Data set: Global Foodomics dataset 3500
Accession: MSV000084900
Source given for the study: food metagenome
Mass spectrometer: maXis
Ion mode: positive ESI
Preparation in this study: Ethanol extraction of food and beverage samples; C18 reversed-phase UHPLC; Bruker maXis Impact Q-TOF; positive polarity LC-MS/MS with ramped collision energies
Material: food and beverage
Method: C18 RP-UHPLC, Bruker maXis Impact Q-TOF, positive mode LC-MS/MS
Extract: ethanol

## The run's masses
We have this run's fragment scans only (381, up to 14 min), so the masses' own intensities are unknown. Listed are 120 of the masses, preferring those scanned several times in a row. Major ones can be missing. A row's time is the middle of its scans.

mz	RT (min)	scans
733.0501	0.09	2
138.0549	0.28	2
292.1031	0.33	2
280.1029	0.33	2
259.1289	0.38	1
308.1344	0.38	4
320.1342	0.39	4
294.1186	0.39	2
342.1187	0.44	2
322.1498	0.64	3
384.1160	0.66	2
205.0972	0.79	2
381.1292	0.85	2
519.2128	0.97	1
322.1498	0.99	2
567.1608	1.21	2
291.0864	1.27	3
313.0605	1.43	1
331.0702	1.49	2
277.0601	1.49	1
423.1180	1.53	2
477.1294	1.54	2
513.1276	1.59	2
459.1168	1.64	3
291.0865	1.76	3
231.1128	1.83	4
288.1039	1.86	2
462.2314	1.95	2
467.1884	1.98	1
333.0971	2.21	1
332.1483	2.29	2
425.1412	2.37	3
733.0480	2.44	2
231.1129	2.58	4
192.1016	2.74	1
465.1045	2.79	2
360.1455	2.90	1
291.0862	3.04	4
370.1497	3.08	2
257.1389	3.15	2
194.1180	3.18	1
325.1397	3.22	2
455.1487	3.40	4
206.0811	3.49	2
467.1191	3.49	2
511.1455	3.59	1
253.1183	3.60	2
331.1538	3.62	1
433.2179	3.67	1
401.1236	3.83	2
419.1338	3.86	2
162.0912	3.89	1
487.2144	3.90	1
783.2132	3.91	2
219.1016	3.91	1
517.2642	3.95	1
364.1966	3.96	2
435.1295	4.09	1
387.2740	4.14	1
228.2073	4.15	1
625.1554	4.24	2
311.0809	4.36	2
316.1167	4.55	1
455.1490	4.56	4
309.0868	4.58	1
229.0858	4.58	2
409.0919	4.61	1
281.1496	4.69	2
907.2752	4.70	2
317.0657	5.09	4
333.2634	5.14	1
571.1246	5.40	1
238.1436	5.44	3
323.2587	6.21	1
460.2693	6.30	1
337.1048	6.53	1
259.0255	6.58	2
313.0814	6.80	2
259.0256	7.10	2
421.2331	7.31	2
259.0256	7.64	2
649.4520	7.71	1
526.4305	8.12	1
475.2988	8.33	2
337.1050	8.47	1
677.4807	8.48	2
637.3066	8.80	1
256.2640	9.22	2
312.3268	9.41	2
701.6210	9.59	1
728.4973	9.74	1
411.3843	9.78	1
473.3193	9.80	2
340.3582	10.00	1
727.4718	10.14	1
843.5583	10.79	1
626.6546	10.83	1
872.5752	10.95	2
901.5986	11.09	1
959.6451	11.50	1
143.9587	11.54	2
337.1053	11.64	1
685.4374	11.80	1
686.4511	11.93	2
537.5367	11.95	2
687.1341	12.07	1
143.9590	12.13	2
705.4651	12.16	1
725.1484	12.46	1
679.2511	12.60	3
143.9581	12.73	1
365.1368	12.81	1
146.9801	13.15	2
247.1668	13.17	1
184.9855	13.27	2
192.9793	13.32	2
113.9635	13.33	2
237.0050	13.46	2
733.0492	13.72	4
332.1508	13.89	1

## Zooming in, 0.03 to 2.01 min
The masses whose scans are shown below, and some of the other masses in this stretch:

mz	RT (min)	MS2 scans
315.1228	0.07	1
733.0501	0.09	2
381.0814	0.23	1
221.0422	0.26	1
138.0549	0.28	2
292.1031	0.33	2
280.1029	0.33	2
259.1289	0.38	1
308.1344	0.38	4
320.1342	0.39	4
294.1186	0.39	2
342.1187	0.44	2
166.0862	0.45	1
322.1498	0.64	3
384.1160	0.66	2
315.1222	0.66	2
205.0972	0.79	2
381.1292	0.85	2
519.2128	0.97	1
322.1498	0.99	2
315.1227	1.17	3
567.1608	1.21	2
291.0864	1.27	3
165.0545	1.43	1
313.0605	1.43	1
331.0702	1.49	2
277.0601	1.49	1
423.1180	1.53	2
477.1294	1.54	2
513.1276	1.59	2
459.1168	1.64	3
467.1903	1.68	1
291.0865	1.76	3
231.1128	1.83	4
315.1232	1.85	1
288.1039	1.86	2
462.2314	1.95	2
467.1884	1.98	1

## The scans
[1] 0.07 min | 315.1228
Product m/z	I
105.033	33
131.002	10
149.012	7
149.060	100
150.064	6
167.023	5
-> Diethylene glycol dibenzoate, O=C(OCCOCCOC(=O)c1ccccc1)c1ccccc1 or a close isomer (C18H18O5, [M+H]+).
Ranked candidates for C18H18O5 [M+H]+:
- Diethylene glycol dibenzoate, O=C(OCCOCCOC(=O)c1ccccc1)c1ccccc1 (0.41)
- something else (0.59)
Fragment ions:
- 149.060 C9H9O2+
- 105.033 C7H5O+

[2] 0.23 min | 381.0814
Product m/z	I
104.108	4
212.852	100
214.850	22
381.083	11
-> Likely inorganic or metal-containing ion.

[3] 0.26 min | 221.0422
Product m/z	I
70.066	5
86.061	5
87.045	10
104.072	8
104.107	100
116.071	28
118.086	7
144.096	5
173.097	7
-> Tentative composition C6H14KO6+. This ion alone may not settle the call. Some main peaks are unassigned, so the spectrum may be mixed.

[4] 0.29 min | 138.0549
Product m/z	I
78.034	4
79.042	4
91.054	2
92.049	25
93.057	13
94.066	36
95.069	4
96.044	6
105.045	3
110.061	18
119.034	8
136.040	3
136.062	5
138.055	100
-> Ion formula C7H8NO2+; adduct and structure open.
Fragment ions:
- 138.055 C7H8NO2+ precursor
- 110.061 C6H8NO+ loss of CO
- 96.044 C5H6NO+ loss of C2H2O
- 94.066 C6H8N+ loss of CO2
- 93.057 C6H7N+•
- 92.049 C6H6N+ loss of CH2O2
- 79.042 C5H5N+•
- 78.034 C5H4N+ loss of C2H4O2

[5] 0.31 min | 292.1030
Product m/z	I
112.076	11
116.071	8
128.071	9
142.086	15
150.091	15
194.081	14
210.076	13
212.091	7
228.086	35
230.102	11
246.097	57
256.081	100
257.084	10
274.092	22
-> Ion formula C11H18NO8+; adduct and structure open.
Fragment ions:
- 274.092 C11H16NO7+ loss of H2O
- 256.081 C11H14NO6+ loss of 2 H2O
- 246.097 C10H16NO6+ loss of CH2O2
- 230.102 C10H16NO5+ loss of CH2O3
- 228.086 C10H14NO5+ loss of CH2O2 + H2O
- 212.091 C10H14NO4+ loss of CH4O4
- 210.076 C10H12NO4+
- 194.081 C10H12NO3+
- 150.091 C9H12NO+
- 142.086 C7H12NO2+
- 128.071 C6H10NO2+
- 116.071 C5H10NO2+
- 112.076 C6H10NO+

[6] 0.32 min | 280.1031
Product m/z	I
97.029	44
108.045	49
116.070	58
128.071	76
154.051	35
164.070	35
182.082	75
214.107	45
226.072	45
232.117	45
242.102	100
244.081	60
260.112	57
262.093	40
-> Neutral losses: H2O to 262.093, 2 H2O to 244.081. Fragments with one fitting formula: 128.071 C6H10NO2+, 97.029 C5H5O2+. No confident formula. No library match.

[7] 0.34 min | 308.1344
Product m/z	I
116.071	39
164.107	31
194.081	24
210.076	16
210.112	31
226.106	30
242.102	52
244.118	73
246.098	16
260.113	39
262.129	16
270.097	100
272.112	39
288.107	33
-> Tentative composition C12H22NO8+.
Fragment ions:
- 272.112 C12H18NO6+ loss of 2 H2O
- 262.129 C11H20NO6+ loss of CH2O2
- 260.113 C11H18NO6+ loss of CH4O2
- 246.098 C10H16NO6+ loss of C2H6O2
- 244.118 C11H18NO5+ loss of CH2O2 + H2O
- 242.102 C11H16NO5+
- 210.112 C11H16NO3+
- 210.076 C10H12NO4+
- 194.081 C10H12NO3+
- 164.107 C10H14NO+
- 116.071 C5H10NO2+

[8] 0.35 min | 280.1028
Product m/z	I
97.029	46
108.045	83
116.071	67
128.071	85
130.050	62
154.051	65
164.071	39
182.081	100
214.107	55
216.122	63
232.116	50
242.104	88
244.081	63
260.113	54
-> Tentative composition C10H18NO8+. The call may need more than this one scan.
Fragment ions:
- 244.081 C10H14NO6+ loss of 2 H2O
- 182.081 C9H12NO3+
- 164.071 C9H10NO2+
- 154.051 C7H8NO3+
- 130.050 C5H8NO3+
- 128.071 C6H10NO2+
- 116.071 C5H10NO2+
- 108.045 C6H6NO+
- 97.029 C5H5O2+

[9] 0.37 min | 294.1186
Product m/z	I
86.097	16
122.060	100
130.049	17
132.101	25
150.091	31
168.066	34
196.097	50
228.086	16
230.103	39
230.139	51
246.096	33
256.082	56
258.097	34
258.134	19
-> Tentative composition C11H20NO8+.
Fragment ions:
- 258.097 C11H16NO6+ loss of 2 H2O
- 246.096 C10H16NO6+ loss of CH4O2
- 228.086 C10H14NO5+
- 196.097 C10H14NO3+
- 168.066 C8H10NO3+
- 150.091 C9H12NO+
- 132.101 C6H14NO2+
- 130.049 C5H8NO3+
- 122.060 C7H8NO+
- 86.097 C5H12N+

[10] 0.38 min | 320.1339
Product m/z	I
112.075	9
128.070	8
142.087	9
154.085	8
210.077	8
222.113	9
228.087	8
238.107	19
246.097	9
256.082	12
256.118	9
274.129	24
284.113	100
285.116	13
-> Ion formula C13H22NO8+; adduct and structure open.
Fragment ions:
- 284.113 C13H18NO6+ loss of 2 H2O
- 274.129 C12H20NO6+ loss of CH2O2
- 256.118 C12H18NO5+ loss of CH2O2 + H2O
- 256.082 C11H14NO6+
- 246.097 C10H16NO6+ loss of C3H6O2
- 238.107 C12H16NO4+
- 228.087 C10H14NO5+ loss of C3H8O3
- 222.113 C12H16NO3+
- 210.077 C10H12NO4+
- 154.085 C8H12NO2+
- 142.087 C7H12NO2+
- 128.070 C6H10NO2+
- 112.075 C6H10NO+

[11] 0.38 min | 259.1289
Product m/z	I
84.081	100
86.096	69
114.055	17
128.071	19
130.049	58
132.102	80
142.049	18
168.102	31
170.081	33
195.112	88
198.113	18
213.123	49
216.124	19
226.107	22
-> Ion C11H19N2O5+, likely [M+H]+ of C11H18N2O5; structure open.
Fragment ions:
- 213.123 C10H17N2O3+ loss of CH2O2
- 198.113 C10H16NO3+ loss of CH3NO2
- 170.081 C8H12NO3+ loss of C3H7NO2
- 168.102 C9H14NO2+ loss of C2H5NO3
- 132.102 C6H14NO2+
- 130.049 C5H8NO3+
- 128.071 C6H10NO2+
- 114.055 C5H8NO2+
- 86.096 C5H12N+
- 84.081 C5H10N+

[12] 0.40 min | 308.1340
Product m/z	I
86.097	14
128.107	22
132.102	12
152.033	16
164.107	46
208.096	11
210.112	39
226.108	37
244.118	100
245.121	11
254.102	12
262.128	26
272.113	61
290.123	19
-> Ion C12H22NO8+, likely [M+H]+ of C12H21NO8; structure open. Likely class: Carboxylic acids and derivatives.
Ranked candidates for C12H21NO8 [M+H]+:
- CC(C)CC(NC(=O)C1OC(O)C(O)C(O)C1O)C(=O)O (in silico) (0.17)
- CC(C)CC(NC(=O)C(O)C(O)C(O)C(O)C=O)C(=O)O (in silico) (0.04)
- something else (0.79)
Fragment ions:
- 290.123 C12H20NO7+ loss of H2O
- 272.113 C12H18NO6+ loss of 2 H2O
- 262.128 C11H20NO6+ loss of CH2O2
- 254.102 C12H16NO5+ loss of 3 H2O
- 244.118 C11H18NO5+ loss of CH2O2 + H2O
- 226.108 C11H16NO4+
- 210.112 C11H16NO3+
- 208.096 C11H14NO3+
- 164.107 C10H14NO+
- 152.033 C7H6NO3+
- 132.102 C6H14NO2+
- 128.107 C7H14NO+
- 86.097 C5H12N+

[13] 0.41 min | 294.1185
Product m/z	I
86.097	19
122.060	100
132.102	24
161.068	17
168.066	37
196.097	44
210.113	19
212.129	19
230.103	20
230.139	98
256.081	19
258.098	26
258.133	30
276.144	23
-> Tentative composition C11H20NO8+.
Fragment ions:
- 230.103 C10H16NO5+ loss of CH2O2 + H2O
- 196.097 C10H14NO3+
- 168.066 C8H10NO3+
- 132.102 C6H14NO2+
- 122.060 C7H8NO+
- 86.097 C5H12N+

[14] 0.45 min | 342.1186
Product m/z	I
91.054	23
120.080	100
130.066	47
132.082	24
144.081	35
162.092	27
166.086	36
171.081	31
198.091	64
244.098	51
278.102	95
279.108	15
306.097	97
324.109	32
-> Ion C15H20NO8+, likely [M+H]+ of C15H19NO8; structure open.
Ranked candidates for C15H19NO8 [M+H]+:
- O=C(O)C(Cc1ccccc1)NCC(=O)C(O)C(O)C(O)C(=O)O (0.13)
- O=C(O)C(Cc1ccccc1)NC(=O)C1OC(O)C(O)C(O)C1O (in silico) (0.11)
- something else (0.76)
Fragment ions:
- 306.097 C15H16NO6+ loss of 2 H2O
- 278.102 C14H16NO5+ loss of CH2O2 + H2O
- 198.091 C13H12NO+
- 171.081 C12H11O+
- 166.086 C9H12NO2+
- 162.092 C10H12NO+
- 144.081 C10H10N+
- 132.082 C9H10N+
- 130.066 C9H8N+
- 120.080 C8H10N+
- 91.054 C7H7+

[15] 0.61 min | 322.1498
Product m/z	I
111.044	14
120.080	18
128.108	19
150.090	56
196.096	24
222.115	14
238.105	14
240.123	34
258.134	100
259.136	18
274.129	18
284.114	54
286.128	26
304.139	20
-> Ion C13H24NO8+, likely [M+H]+ of C13H23NO8; structure open. A better scan would help confirm this.
Fragment ions:
- 304.139 C13H22NO7+ loss of H2O
- 286.128 C13H20NO6+ loss of 2 H2O
- 274.129 C12H20NO6+ loss of CH4O2
- 258.134 C12H20NO5+ loss of CH2O2 + H2O
- 240.123 C12H18NO4+
- 196.096 C10H14NO3+
- 128.108 C7H14NO+
- 120.080 C8H10N+
- 111.044 C6H7O2+

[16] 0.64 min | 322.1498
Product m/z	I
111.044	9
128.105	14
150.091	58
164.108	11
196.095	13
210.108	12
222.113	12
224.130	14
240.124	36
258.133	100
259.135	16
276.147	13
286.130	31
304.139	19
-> Ion C13H24NO8+, likely [M+H]+ of C13H23NO8; structure open. A better scan would help confirm this.
Fragment ions:
- 304.139 C13H22NO7+ loss of H2O
- 258.133 C12H20NO5+ loss of CH2O2 + H2O
- 222.113 C12H16NO3+
- 150.091 C9H12NO+
- 111.044 C6H7O2+

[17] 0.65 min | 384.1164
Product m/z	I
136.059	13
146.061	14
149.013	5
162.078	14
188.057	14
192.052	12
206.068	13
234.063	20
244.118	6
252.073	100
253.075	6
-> Level 3: C14H17N5O8 | [M+H]+ | S-N6-succinyladenosine or isomer | O=C(O)CC(Nc1ncnc2c1ncn2C1OC(CO)C(O)C1O)C(=O)O.
Fragment ions:
- 252.073 C9H10N5O4+
- 234.063 C11H10N2O4+•
- 206.068 C8H8N5O2+
- 192.052 C7H6N5O2+
- 188.057 C8H6N5O+
- 162.078 C7H8N5+
- 136.059 C4H10NO4+

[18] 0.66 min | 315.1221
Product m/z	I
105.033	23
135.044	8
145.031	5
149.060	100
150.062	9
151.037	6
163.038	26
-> [M+H]+ of C18H18O5, probably Diethylene glycol dibenzoate, O=C(OCCOCCOC(=O)c1ccccc1)c1ccccc1. A better scan would help confirm this.
Ranked candidates for C18H18O5 [M+H]+:
- Diethylene glycol dibenzoate, O=C(OCCOCCOC(=O)c1ccccc1)c1ccccc1 (0.77)
- something else (0.23)
Fragment ions:
- 149.060 C9H9O2+
- 135.044 C8H7O2+
- 105.033 C7H5O+ benzoyl

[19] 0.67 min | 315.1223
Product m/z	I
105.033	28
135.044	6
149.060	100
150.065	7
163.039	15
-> Likely Diethylene glycol dibenzoate, O=C(OCCOCCOC(=O)c1ccccc1)c1ccccc1 or a close isomer (C18H18O5, [M+H]+).
Ranked candidates for C18H18O5 [M+H]+:
- Diethylene glycol dibenzoate, O=C(OCCOCCOC(=O)c1ccccc1)c1ccccc1 (0.41)
- something else (0.59)
Fragment ions:
- 163.039 C9H7O3+
- 149.060 C9H9O2+
- 135.044 C8H7O2+
- 105.033 C7H5O+

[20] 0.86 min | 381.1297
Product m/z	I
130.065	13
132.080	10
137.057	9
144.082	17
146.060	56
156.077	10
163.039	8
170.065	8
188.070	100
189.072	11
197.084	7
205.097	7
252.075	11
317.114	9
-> Ion C17H21N2O8+, likely [M+H]+ of C17H20N2O8; structure open.
Ranked candidates for C17H20N2O8 [M+H]+:
- NC(Cc1c[nH]c2ccccc12)C(=O)OC1OC(C(=O)O)C(O)C(O)C1O (in silico) (0.12)
- O=C(O)C(Cc1c[nH]c2ccccc12)NC(=O)C1OC(O)C(O)C(O)C1O (in silico) (0.04)
- something else (0.84)
Fragment ions:
- 317.114 C16H17N2O5+ loss of CH2O2 + H2O
- 205.097 C11H13N2O2+
- 188.070 C11H10NO2+
- 163.039 C9H7O3+
- 146.060 C9H8NO+
- 132.080 C9H10N+
- 130.065 C9H8N+

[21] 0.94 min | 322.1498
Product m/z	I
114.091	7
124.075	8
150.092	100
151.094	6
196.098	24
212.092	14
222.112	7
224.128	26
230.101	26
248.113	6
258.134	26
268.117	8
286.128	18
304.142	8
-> Ion C13H24NO8+, likely [M+H]+ of C13H23NO8; structure open.
Fragment ions:
- 286.128 C13H20NO6+ loss of 2 H2O
- 258.134 C12H20NO5+ loss of CH2O2 + H2O
- 248.113 C10H18NO6+ loss of C3H6O2
- 230.101 C10H16NO5+ loss of C3H8O3
- 224.128 C12H18NO3+
- 222.112 C12H16NO3+
- 212.092 C10H14NO4+
- 196.098 C10H14NO3+
- 150.092 C9H12NO+
- 124.075 C7H10NO+
- 114.091 C6H12NO+

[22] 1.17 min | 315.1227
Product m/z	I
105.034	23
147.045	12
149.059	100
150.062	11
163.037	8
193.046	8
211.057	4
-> [M+H]+ of C18H18O5, probably Diethylene glycol dibenzoate, O=C(OCCOCCOC(=O)c1ccccc1)c1ccccc1. A better scan would help confirm this.
Ranked candidates for C18H18O5 [M+H]+:
- Diethylene glycol dibenzoate, O=C(OCCOCCOC(=O)c1ccccc1)c1ccccc1 (0.77)
- something else (0.23)
Fragment ions:
- 149.059 C9H9O2+
- 105.034 C7H5O+ benzoyl

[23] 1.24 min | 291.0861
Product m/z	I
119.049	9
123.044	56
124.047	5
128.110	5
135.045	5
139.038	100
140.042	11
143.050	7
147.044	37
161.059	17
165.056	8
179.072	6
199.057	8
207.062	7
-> Tentative composition C15H15O6+. The call may need more than this one scan.
Fragment ions:
- 161.059 C10H9O2+
- 147.044 C9H7O2+
- 139.038 C7H7O3+
- 135.045 C8H7O2+
- 123.044 C7H7O2+
- 119.049 C8H7O+

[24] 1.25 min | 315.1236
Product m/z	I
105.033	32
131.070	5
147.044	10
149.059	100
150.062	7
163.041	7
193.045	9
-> Likely Diethylene glycol dibenzoate, O=C(OCCOCCOC(=O)c1ccccc1)c1ccccc1 or a close isomer (C18H18O5, [M+H]+).
Ranked candidates for C18H18O5 [M+H]+:
- Diethylene glycol dibenzoate, O=C(OCCOCCOC(=O)c1ccccc1)c1ccccc1 (0.41)
- something else (0.59)
Fragment ions:
- 149.059 C9H9O2+
- 147.044 C9H7O2+
- 131.070 C6H11O3+
- 105.033 C7H5O+

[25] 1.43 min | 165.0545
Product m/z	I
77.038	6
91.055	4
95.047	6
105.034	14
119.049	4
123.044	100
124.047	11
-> Ion formula C9H9O3+; adduct and structure open.
Fragment ions:
- 123.044 C7H7O2+ loss of C2H2O
- 119.049 C8H7O+ loss of CH2O2
- 105.034 C7H5O+ loss of C2H4O2
- 77.038 C6H5+ loss of C3H4O3

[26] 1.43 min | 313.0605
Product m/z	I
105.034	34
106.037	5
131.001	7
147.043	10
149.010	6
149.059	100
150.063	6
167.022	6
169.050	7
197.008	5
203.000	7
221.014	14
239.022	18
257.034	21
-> Fragments with one fitting formula: 169.050 C9H5N4+. Tentative formulas, best first: C11H13N4O5S+, score 0.28. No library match.

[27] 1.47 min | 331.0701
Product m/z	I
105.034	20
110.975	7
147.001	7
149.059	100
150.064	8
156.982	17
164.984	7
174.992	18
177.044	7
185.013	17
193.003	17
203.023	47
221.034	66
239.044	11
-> Probably not a sample metabolite as such: calcium adduct ion, CaC12H19O8+.

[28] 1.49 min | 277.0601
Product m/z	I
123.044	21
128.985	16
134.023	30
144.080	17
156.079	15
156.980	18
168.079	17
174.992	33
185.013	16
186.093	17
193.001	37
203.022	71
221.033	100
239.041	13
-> Likely metal adduct ion.

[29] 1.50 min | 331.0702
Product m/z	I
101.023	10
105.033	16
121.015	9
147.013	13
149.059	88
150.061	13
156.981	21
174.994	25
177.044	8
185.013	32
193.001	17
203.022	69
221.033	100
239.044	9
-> Probably not a sample metabolite as such: calcium adduct ion, CaC12H19O8+.

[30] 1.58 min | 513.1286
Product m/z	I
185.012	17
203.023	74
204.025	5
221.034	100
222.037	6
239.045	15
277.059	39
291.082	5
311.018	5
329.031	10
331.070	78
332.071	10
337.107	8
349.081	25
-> Tentative formulas, best first: C20H25N4O10S+, score 0.10. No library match.

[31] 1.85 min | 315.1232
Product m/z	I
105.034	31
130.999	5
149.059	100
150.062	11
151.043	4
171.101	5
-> Likely Diethylene glycol dibenzoate, O=C(OCCOCCOC(=O)c1ccccc1)c1ccccc1 or a close isomer (C18H18O5, [M+H]+).
Ranked candidates for C18H18O5 [M+H]+:
- Diethylene glycol dibenzoate, O=C(OCCOCCOC(=O)c1ccccc1)c1ccccc1 (0.41)
- something else (0.59)
Fragment ions:
- 149.059 C9H9O2+
- 105.034 C7H5O+

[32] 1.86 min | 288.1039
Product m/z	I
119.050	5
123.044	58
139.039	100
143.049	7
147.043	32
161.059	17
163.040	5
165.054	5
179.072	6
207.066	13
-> Fragments with one fitting formula: 123.044 C7H7O2+. No confident formula. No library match.

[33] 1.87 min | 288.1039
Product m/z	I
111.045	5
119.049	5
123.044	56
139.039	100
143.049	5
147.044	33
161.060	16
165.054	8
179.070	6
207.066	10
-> Fragments with one fitting formula: 123.044 C7H7O2+. No confident formula. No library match.

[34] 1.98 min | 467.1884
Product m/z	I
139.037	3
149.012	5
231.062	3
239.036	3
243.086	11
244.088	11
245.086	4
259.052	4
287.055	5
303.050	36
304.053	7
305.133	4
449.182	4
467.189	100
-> Ion formula C21H32NaO10+; adduct and structure open. A better scan would help confirm this.

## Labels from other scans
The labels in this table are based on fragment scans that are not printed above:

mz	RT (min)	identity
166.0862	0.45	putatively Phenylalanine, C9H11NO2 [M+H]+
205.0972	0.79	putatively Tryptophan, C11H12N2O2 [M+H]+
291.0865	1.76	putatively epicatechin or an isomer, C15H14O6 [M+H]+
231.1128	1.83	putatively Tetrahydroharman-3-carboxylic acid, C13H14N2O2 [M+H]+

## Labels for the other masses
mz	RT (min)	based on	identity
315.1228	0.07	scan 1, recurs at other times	Diethylene glycol dibenzoate or an isomer, C18H18O5 [M+H]+, usually a lab contaminant (perhaps background, or a peak's tail)
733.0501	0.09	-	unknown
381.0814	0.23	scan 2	probably an inorganic or metal-containing ion
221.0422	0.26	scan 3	tentatively C6H14KO6+ (the spectrum may be mixed)
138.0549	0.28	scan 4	C7H8NO2+
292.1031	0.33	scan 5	C11H18NO8+
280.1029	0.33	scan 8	tentatively C10H18NO8+
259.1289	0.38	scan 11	probably C11H18N2O5 [M+H]+
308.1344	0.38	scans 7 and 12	probably C12H21NO8 [M+H]+
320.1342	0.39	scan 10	C13H22NO8+
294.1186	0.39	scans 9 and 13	tentatively C11H20NO8+
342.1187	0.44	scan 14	probably C15H19NO8 [M+H]+
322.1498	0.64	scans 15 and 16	probably C13H23NO8 [M+H]+
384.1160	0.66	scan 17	tentatively S-N6-succinyladenosine or an isomer, C14H17N5O8 [M+H]+
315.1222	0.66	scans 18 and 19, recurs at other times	likely Diethylene glycol dibenzoate, C18H18O5 [M+H]+, usually a lab contaminant (perhaps background, or a peak's tail)
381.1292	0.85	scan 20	probably C17H20N2O8 [M+H]+
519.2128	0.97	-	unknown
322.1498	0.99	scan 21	probably C13H23NO8 [M+H]+
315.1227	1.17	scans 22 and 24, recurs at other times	likely Diethylene glycol dibenzoate, C18H18O5 [M+H]+, usually a lab contaminant (perhaps background, or a peak's tail)
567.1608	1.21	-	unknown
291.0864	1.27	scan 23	tentatively C15H15O6+
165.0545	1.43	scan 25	C9H9O3+
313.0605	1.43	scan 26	unknown
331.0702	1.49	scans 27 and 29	probably a calcium adduct ion
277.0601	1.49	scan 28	probably a metal adduct ion
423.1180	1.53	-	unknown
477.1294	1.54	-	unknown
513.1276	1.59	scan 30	unknown
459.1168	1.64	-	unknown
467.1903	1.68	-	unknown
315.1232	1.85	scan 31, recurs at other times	likely Diethylene glycol dibenzoate or an isomer, C18H18O5 [M+H]+, usually a lab contaminant (perhaps background, or a peak's tail)
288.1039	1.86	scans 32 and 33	unknown
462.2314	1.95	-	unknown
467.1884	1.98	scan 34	probably C21H32NaO10+